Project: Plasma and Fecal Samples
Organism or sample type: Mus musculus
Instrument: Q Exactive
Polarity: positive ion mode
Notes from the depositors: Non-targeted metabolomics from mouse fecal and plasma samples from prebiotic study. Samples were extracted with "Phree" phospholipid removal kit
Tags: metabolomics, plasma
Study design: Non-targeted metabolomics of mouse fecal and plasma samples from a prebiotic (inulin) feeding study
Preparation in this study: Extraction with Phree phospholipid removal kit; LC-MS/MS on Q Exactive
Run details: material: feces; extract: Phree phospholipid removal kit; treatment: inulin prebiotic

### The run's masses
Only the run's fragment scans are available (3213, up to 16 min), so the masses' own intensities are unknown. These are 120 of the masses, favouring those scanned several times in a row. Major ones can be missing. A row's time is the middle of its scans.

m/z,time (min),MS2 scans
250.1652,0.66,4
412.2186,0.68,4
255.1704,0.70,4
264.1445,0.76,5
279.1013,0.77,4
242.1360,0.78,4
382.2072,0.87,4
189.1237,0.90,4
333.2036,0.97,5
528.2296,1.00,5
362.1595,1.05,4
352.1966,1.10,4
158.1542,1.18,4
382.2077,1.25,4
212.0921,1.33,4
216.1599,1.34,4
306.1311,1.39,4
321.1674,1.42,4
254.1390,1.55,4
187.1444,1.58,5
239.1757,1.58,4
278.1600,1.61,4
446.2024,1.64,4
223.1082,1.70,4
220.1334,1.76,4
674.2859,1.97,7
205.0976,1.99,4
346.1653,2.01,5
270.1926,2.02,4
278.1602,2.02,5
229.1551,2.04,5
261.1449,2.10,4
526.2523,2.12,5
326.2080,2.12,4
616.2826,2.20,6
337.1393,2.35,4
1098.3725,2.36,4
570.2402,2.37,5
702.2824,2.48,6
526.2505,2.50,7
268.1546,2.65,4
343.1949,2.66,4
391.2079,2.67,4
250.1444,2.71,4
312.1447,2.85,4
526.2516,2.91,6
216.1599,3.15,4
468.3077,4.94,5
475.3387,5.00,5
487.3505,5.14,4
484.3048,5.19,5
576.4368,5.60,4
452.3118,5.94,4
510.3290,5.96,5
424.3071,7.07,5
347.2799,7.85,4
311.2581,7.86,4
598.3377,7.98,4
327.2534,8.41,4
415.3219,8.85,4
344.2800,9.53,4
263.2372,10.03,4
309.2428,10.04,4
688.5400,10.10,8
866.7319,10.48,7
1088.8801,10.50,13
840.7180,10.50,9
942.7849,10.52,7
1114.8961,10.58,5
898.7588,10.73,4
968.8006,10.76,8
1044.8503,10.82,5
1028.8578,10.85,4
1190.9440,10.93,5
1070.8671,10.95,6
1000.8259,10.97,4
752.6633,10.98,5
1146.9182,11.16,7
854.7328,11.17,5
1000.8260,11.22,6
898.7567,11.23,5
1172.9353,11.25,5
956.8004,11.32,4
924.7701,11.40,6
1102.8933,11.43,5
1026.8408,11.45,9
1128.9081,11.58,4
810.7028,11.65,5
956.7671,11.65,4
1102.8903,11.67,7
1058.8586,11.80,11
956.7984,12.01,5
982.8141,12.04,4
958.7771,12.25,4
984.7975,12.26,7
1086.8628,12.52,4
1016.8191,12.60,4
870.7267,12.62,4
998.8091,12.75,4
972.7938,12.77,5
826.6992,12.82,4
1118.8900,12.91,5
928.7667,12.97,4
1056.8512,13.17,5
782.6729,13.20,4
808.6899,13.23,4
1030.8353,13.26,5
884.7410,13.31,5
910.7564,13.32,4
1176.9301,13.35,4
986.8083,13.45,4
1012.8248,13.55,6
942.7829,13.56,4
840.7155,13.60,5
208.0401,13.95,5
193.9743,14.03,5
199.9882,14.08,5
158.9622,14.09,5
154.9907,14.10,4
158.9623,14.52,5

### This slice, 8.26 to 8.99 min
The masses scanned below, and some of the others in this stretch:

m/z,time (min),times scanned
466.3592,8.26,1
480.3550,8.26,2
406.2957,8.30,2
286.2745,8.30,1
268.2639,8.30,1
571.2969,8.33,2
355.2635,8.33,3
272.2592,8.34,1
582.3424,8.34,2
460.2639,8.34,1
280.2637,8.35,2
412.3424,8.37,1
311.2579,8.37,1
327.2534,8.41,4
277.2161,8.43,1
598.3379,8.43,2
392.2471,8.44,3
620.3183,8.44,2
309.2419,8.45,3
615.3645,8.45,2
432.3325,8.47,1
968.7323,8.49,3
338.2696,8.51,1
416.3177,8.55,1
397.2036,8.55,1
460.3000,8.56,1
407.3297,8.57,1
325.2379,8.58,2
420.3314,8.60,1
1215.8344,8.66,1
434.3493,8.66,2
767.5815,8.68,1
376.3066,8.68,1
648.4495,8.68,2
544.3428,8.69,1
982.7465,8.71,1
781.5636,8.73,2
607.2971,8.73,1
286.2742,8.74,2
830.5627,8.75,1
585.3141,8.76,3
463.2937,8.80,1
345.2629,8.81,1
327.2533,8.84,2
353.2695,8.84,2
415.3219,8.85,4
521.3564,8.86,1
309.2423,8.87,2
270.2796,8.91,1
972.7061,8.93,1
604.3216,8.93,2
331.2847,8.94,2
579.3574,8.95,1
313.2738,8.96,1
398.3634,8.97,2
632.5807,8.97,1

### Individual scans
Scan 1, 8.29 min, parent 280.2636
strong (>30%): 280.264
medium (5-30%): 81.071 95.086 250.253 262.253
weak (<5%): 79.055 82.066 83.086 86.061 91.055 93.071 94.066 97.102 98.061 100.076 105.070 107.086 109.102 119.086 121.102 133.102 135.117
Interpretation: Composition C18H34NO+; not identified further. Confidence 0.98.
Fragment ions: 280.264 precursor; 262.253 C18H32N+; 250.253 C17H32N+; 135.117 C10H15+; 133.102 C10H13+; 121.102 C9H13+; 119.086 C9H11+; 109.102 C8H13+; 107.086 C8H11+; 105.070 C8H9+; 100.076 C5H10NO+; 98.061 C5H8NO+; 97.102 C7H13+; 95.086 C7H11+; 94.066 C6H8N+; 93.071 C7H9+; 91.055 C7H7+; 86.061 C4H8NO+; 83.086 C6H11+; 82.066 C5H8N+; 81.071 C6H9+; 79.055 C6H7+

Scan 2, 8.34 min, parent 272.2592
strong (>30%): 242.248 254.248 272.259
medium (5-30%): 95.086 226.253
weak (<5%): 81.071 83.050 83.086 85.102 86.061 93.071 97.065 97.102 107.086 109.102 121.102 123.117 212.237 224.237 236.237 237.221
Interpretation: [M+H]+ of C16H33NO2; a weak lead is 3-dehydrohexadecasphinganine, CCCCCCCCCCCCCC(=O)C(N)CO or something close to it. Confidence 0.56.
Fragment ions: 272.259 precursor; 254.248 C16H32NO+; 242.248 C15H32NO+; 236.237 C16H30N+; 226.253 C15H32N+; 224.237 C15H30N+; 212.237 C14H30N+; 109.102 C8H13+; 97.102 C7H13+; 95.086 C7H11+; 86.061 C4H8NO+; 85.102 C6H13+; 83.086 C6H11+; 81.071 C6H9+

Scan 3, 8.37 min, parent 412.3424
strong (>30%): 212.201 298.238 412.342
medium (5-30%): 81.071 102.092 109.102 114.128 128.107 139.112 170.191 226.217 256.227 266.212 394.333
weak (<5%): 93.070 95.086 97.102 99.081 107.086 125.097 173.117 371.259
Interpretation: Formula only (level 4): ion C24H46NO4+; adduct uncertain.
Fragment ions: 412.342 precursor; 394.333 C24H44NO3+; 298.238 C17H32NO3+; 266.212 C16H28NO2+; 256.227 C15H30NO2+; 226.217 C14H28NO+; 212.201 C13H26NO+; 173.117 C9H17O3+; 170.191 C11H24N+; 139.112 C9H15O+; 128.107 C7H14NO+; 125.097 C8H13O+; 114.128 C7H16N+; 109.102 C8H13+; 107.086 C8H11+; 102.092 C5H12NO+; 99.081 C6H11O+; 97.102 C7H13+; 95.086 C7H11+; 93.070 C7H9+; 81.071 C6H9+

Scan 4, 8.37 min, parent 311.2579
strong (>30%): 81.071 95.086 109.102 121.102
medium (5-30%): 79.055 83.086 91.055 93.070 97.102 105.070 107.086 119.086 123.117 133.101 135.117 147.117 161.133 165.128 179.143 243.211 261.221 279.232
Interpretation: Composition C19H35O3+; not identified further. Confidence 1.00.
Fragment ions: 279.232 C18H31O2+; 261.221 C18H29O+; 243.211 C18H27+; 179.143 C12H19O+; 165.128 C11H17O+; 161.133 C12H17+; 147.117 C11H15+; 135.117 C10H15+; 133.101 C10H13+; 123.117 C9H15+; 121.102 C9H13+; 119.086 C9H11+; 109.102 C8H13+; 107.086 C8H11+; 105.070 C8H9+; 97.102 C7H13+; 95.086 C7H11+; 93.070 C7H9+; 91.055 C7H7+; 83.086 C6H11+; 81.071 C6H9+; 79.055 C6H7+

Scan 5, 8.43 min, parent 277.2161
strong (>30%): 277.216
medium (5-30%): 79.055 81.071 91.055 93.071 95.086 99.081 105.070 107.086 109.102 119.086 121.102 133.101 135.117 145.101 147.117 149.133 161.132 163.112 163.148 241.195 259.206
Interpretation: Composition C18H29O2+; not identified further. Confidence 1.00.
Fragment ions: 277.216 precursor; 259.206 C18H27O+; 241.195 C18H25+; 163.148 C12H19+; 163.112 C11H15O+; 161.132 C12H17+; 149.133 C11H17+; 147.117 C11H15+; 145.101 C11H13+; 135.117 C10H15+; 133.101 C10H13+; 121.102 C9H13+; 119.086 C9H11+; 109.102 C8H13+; 107.086 C8H11+; 105.070 C8H9+; 99.081 C6H11O+; 95.086 C7H11+; 93.071 C7H9+; 91.055 C7H7+; 81.071 C6H9+; 79.055 C6H7+

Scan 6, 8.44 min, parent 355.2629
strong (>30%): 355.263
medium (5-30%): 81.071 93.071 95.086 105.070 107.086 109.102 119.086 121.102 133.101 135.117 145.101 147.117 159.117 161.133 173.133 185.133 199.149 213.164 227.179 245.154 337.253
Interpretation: Composition C24H35O2+; not identified further. Confidence 1.00. Class: Steroids and steroid derivatives.
Fragment ions: 355.263 precursor; 337.253 C24H33O+; 245.154 C16H21O2+; 227.179 C17H23+; 213.164 C16H21+; 199.149 C15H19+; 185.133 C14H17+; 173.133 C13H17+; 161.133 C12H17+; 159.117 C12H15+; 147.117 C11H15+; 145.101 C11H13+; 135.117 C10H15+; 133.101 C10H13+; 121.102 C9H13+; 119.086 C9H11+; 109.102 C8H13+; 107.086 C8H11+; 105.070 C8H9+; 95.086 C7H11+; 93.071 C7H9+; 81.071 C6H9+

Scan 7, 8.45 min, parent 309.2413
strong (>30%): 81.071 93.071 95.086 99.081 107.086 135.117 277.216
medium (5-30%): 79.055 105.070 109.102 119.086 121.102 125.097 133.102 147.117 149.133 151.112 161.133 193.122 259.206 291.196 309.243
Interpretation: Composition C19H33O3+; not identified further. Confidence 1.00.
Fragment ions: 309.243 precursor; 277.216 C18H29O2+; 259.206 C18H27O+; 193.122 C12H17O2+; 161.133 C12H17+; 151.112 C10H15O+; 149.133 C11H17+; 147.117 C11H15+; 135.117 C10H15+; 133.102 C10H13+; 125.097 C8H13O+; 121.102 C9H13+; 119.086 C9H11+; 109.102 C8H13+; 107.086 C8H11+; 105.070 C8H9+; 99.081 C6H11O+; 95.086 C7H11+; 93.071 C7H9+; 81.071 C6H9+; 79.055 C6H7+

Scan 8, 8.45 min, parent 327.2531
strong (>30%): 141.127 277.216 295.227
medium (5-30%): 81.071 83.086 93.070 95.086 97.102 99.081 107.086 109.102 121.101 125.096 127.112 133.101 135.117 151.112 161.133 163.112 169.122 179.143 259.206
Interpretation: Ion C19H35O4+, likely [M+H]+ of C19H34O4; structure open. Confidence 0.99.
Fragment ions: 295.227 C18H31O3+; 277.216 C18H29O2+; 259.206 C18H27O+; 179.143 C12H19O+; 169.122 C10H17O2+; 163.112 C11H15O+; 161.133 C12H17+; 151.112 C10H15O+; 141.127 C9H17O+; 135.117 C10H15+; 133.101 C10H13+; 127.112 C8H15O+; 125.096 C8H13O+; 121.101 C9H13+; 109.102 C8H13+; 107.086 C8H11+; 99.081 C6H11O+; 97.102 C7H13+; 95.086 C7H11+; 93.070 C7H9+; 83.086 C6H11+; 81.071 C6H9+
Chance of each structure for C19H34O4 [M+H]+: CCCCCC(=O)CCCC(=O)CCCCCCCC(=O)OC (in silico) (0.09); methyl 9,12-dioxooctadecanoate, CCCCCCC(=O)CCC(=O)CCCCCCCC(=O)OC (0.07); other (0.84)

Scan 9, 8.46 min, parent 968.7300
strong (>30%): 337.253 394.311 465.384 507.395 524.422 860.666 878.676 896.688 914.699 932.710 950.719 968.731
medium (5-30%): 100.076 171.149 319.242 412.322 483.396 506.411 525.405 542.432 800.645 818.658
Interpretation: Precursor loses H2O to 950.719, 2 H2O to 932.710, 3 H2O to 914.699. Small ions: 100.076 C5H10NO+.

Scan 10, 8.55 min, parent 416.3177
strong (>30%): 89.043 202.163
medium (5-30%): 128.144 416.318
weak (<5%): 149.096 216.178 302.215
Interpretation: Candidate ion formulas, none certain: C23H46NO3S+, score 0.62. If right, neutral C23H45NO3S, [M+H]+. Assuming C23H46NO3S+: assigned product ions: 202.163 C11H24NS+, 128.144 C8H18N+, 89.043 C4H9S+.

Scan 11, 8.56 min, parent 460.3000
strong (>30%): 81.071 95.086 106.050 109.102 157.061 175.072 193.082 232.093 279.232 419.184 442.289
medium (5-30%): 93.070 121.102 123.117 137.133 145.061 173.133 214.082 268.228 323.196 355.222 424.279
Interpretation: Precursor loses H2O to 442.289, 2 H2O to 424.279. Small ions: 173.133 C13H17+, 157.061 C6H9N2O3+, 145.061 C5H9N2O3+, 137.133 C10H17+, 123.117 C9H15+, 121.102 C9H13+, 109.102 C8H13+, 106.050 C3H8NO3+, 95.086 C7H11+, 93.070 C7H9+, 81.071 C6H9+.

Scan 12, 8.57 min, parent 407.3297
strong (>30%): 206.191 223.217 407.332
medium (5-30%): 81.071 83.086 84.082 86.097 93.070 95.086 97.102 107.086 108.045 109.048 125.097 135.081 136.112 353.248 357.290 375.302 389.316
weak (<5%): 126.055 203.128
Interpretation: Small ions: 136.112 C9H14N+, 135.081 C9H11O+, 126.055 C6H8NO2+, 125.097 C8H13O+, 108.045 C6H6NO+, 107.086 C8H11+, 97.102 C7H13+, 95.086 C7H11+, 93.070 C7H9+, 86.097 C5H12N+, 84.082 C5H10N+, 83.086 C6H11+, 81.071 C6H9+. Commonly read as 86.097 (leucine or isoleucine immonium), 84.082 (lysine or pipecolate immonium), though other structures fit.

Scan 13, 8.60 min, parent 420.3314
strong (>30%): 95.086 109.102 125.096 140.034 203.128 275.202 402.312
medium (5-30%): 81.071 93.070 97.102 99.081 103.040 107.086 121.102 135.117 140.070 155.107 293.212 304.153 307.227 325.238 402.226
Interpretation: Small ions: 140.034 C6H6NO3+, 135.117 C10H15+, 121.102 C9H13+, 109.102 C8H13+, 107.086 C8H11+, 103.040 C4H7O3+, 99.081 C6H11O+, 97.102 C7H13+, 95.086 C7H11+, 93.070 C7H9+, 81.071 C6H9+.

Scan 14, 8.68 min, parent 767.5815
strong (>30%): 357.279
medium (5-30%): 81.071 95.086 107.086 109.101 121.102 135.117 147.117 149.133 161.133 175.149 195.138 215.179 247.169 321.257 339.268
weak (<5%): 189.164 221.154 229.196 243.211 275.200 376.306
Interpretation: [M+H]+ of C48H78O7; a weak lead is CC(CCC(=O)OC1CCC2(C)C(CCC3C2CC(O)C2(C)C(C(C)CCC(=O)O)CCC32)C1)C1CCC2C3CCC4CC(O)CCC4(C)C3CC(O)C12C or something close to it. Confidence 0.51.
Fragment ions: 357.279 C24H37O2+; 339.268 C24H35O+; 321.257 C24H33+; 275.200 C18H27O2+; 247.169 C16H23O2+; 243.211 C18H27+; 229.196 C17H25+; 221.154 C14H21O2+; 215.179 C16H23+; 195.138 C12H19O2+; 189.164 C14H21+; 175.149 C13H19+; 161.133 C12H17+; 149.133 C11H17+; 147.117 C11H15+; 135.117 C10H15+; 121.102 C9H13+; 109.101 C8H13+; 107.086 C8H11+; 95.086 C7H11+; 81.071 C6H9+

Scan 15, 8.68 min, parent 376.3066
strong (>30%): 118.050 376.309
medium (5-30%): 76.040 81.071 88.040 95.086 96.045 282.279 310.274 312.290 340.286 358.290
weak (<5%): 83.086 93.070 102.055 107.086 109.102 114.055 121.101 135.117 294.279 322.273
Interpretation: Candidate ion formulas, none certain: C20H42NO5+, score 0.89. Assuming C20H42NO5+: peaks explained: 340.286 C20H38NO3+, 322.273 C20H36NO2+, 312.290 C19H38NO2+, 310.274 C19H36NO2+, 294.279 C19H36NO+, 282.279 C18H36NO+, 118.050 C4H8NO3+, 114.055 C5H8NO2+, 109.102 C8H13+, 96.045 C5H6NO+, 95.086 C7H11+, 88.040 C3H6NO2+, 81.071 C6H9+, 76.040 C2H6NO2+. Precursor loses 2 H2O to 340.286.

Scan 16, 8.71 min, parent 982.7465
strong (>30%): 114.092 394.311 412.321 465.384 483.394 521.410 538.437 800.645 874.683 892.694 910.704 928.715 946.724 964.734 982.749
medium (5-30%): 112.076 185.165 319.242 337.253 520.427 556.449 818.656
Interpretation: Precursor loses H2O to 964.734, 2 H2O to 946.724, 3 H2O to 928.715. Small ions: 114.092 C6H12NO+, 112.076 C6H10NO+.

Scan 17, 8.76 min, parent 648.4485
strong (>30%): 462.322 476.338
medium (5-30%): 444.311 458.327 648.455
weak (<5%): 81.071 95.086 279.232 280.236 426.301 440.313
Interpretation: Candidate ion formulas, none certain: C37H62NO8+, score 0.80. Assuming C37H62NO8+: peaks explained: 476.338 C28H46NO5+, 462.322 C27H44NO5+, 458.327 C28H44NO4+, 444.311 C27H42NO4+.

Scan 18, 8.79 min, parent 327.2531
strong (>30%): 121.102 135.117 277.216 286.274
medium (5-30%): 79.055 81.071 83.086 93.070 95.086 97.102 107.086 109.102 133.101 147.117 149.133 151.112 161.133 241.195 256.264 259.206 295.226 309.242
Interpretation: Ion C19H35O4+, likely [M+H]+ of C19H34O4; structure open. Confidence 0.83.
Fragment ions: 309.242 C19H33O3+; 295.226 C18H31O3+; 277.216 C18H29O2+; 259.206 C18H27O+; 241.195 C18H25+; 161.133 C12H17+; 151.112 C10H15O+; 149.133 C11H17+; 147.117 C11H15+; 135.117 C10H15+; 133.101 C10H13+; 121.102 C9H13+; 109.102 C8H13+; 107.086 C8H11+; 97.102 C7H13+; 95.086 C7H11+; 93.070 C7H9+; 83.086 C6H11+; 81.071 C6H9+; 79.055 C6H7+

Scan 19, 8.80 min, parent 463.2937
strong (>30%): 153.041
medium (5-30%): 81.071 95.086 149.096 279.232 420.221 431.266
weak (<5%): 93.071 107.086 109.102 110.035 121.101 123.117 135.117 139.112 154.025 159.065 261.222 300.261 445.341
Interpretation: Tentative composition C24H39N4O5+. Confidence 0.51.
Fragment ions: 431.266 C23H35N4O4+; 279.232 C18H31O2+; 154.025 C5H4N3O3+; 153.041 C5H5N4O2+; 149.096 C10H13O+; 139.112 C9H15O+; 121.101 C9H13+; 95.086 C7H11+; 81.071 C6H9+

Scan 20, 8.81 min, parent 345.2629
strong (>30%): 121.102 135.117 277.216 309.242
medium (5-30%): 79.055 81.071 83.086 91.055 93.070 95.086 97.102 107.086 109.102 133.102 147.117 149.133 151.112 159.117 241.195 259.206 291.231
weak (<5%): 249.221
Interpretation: Tentatively the lipid FA 18:1;O3 methyl ester (C19H36O5, [M+H]+). Confidence 0.52.
Fragment ions: 309.242 C19H33O3+; 291.231 C19H31O2+; 277.216 C18H29O2+; 259.206 C18H27O+; 249.221 C17H29O+; 241.195 C18H25+; 159.117 C12H15+; 151.112 C10H15O+; 149.133 C11H17+; 147.117 C11H15+; 135.117 C10H15+; 133.102 C10H13+; 121.102 C9H13+; 109.102 C8H13+; 107.086 C8H11+; 97.102 C7H13+; 95.086 C7H11+; 93.070 C7H9+; 91.055 C7H7+; 83.086 C6H11+; 81.071 C6H9+; 79.055 C6H7+

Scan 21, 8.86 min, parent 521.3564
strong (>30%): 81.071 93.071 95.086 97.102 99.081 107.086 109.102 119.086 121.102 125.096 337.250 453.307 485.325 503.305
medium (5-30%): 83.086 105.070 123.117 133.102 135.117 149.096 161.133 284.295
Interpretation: Small ions: 161.133 C12H17+, 149.096 C10H13O+, 135.117 C10H15+, 133.102 C10H13+, 123.117 C9H15+, 121.102 C9H13+, 119.086 C9H11+, 109.102 C8H13+, 107.086 C8H11+, 105.070 C8H9+, 99.081 C6H11O+, 97.102 C7H13+, 95.086 C7H11+, 93.071 C7H9+, 83.086 C6H11+, 81.071 C6H9+.

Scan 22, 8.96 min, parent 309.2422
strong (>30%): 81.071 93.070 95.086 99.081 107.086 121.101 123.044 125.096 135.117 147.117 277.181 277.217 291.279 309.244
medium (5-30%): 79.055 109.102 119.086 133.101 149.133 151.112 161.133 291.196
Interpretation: Elutes with scan 20, and together they fit one molecule, C19H36O5, as [M+H]+ there and [M+H-2H2O]+ here. So this ion is probably C19H33O3+.
Fragment ions: 309.244 precursor; 277.217 C18H29O2+; 161.133 C12H17+; 151.112 C10H15O+; 149.133 C11H17+; 147.117 C11H15+; 135.117 C10H15+; 133.101 C10H13+; 125.096 C8H13O+; 123.044 C7H7O2+; 121.101 C9H13+; 119.086 C9H11+; 109.102 C8H13+; 107.086 C8H11+; 99.081 C6H11O+; 95.086 C7H11+; 93.070 C7H9+; 81.071 C6H9+; 79.055 C6H7+

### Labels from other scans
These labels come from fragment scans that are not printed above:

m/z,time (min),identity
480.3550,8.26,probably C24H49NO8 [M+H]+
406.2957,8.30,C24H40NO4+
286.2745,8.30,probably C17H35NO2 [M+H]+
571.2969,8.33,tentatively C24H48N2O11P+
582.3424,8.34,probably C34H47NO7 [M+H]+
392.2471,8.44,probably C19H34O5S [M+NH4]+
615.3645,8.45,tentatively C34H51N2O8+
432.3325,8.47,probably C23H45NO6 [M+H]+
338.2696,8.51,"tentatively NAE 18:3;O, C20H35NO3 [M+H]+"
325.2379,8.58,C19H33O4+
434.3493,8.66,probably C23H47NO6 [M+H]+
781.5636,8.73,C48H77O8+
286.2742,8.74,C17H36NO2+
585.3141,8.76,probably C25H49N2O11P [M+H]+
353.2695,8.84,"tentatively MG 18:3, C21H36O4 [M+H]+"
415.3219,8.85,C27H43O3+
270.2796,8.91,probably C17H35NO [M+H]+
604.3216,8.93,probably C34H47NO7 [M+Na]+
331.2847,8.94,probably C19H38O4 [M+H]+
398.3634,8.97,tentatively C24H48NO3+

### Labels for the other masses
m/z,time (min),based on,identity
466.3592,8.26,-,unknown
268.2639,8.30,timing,probably [M+H-H2O]+ of the molecule that gives 286.2745 (C17H35NO2)
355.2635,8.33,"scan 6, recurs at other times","C24H35O2+ (perhaps background, or a peak's tail)"
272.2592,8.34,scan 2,"tentatively 3-dehydrohexadecasphinganine or an isomer, C16H33NO2 [M+H]+"
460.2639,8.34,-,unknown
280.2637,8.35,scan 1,C18H34NO+
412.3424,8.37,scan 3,C24H46NO4+
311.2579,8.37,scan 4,C19H35O3+
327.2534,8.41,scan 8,probably C19H34O4 [M+H]+
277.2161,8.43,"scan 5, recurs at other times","C18H29O2+ (perhaps background, or a peak's tail)"
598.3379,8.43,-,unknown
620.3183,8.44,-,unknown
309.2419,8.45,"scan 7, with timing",probably [M+H-H2O]+ of the molecule that gives 327.2534 (C19H34O4)
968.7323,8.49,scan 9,unknown
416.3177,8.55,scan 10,unknown
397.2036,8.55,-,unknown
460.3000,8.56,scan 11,unknown
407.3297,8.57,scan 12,unknown
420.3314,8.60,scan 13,unknown
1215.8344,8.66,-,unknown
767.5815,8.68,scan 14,"tentatively CC(CCC(=O)OC1CCC2(C)C(CCC3C2CC(O)C2(C)C(C(C)CCC(=O)O)CCC32)C1)C1CCC2C3CCC4CC(O)CCC4(C)C3CC(O)C12C or an isomer, C48H78O7 [M+H]+"
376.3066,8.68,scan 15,unknown
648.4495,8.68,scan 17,unknown
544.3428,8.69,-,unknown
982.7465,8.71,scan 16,unknown
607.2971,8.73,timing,probably [M+Na]+ of the molecule that gives 585.3141 (C25H49N2O11P)
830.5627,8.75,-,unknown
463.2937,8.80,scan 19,tentatively C24H39N4O5+
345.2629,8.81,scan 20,"tentatively FA 18:1;O3 methyl ester, C19H36O5 [M+H]+"
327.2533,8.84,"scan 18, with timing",probably [M+H-H2O]+ of the molecule that gives 345.2629 (tentatively FA 18:1;O3 methyl ester)
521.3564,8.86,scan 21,unknown
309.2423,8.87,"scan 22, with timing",probably [M+H-2H2O]+ of the molecule that gives 345.2629 (tentatively FA 18:1;O3 methyl ester)
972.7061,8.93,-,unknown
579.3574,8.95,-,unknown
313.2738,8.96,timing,probably [M+H-H2O]+ of the molecule that gives 331.2847 (C19H38O4)
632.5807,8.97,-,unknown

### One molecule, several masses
- At 8.30 min, 2 masses probably come from one molecule, C17H35NO2: 286.2745 [M+H]+ and 268.2639 [M+H-H2O]+.
- At 8.41 min, 2 masses probably come from one molecule, C19H34O4: 327.2534 [M+H]+ and 309.2419 [M+H-H2O]+.
- At 8.76 min, 2 masses probably come from one molecule, C25H49N2O11P: 585.3141 [M+H]+ and 607.2971 [M+Na]+.
- At 8.81 min, 3 masses probably come from one molecule, tentatively FA 18:1;O3 methyl ester (C19H36O5): 345.2629 [M+H]+, 327.2533 [M+H-H2O]+ and 309.2423 [M+H-2H2O]+.
- At 8.94 min, 2 masses probably come from one molecule, C19H38O4: 331.2847 [M+H]+ and 313.2738 [M+H-H2O]+.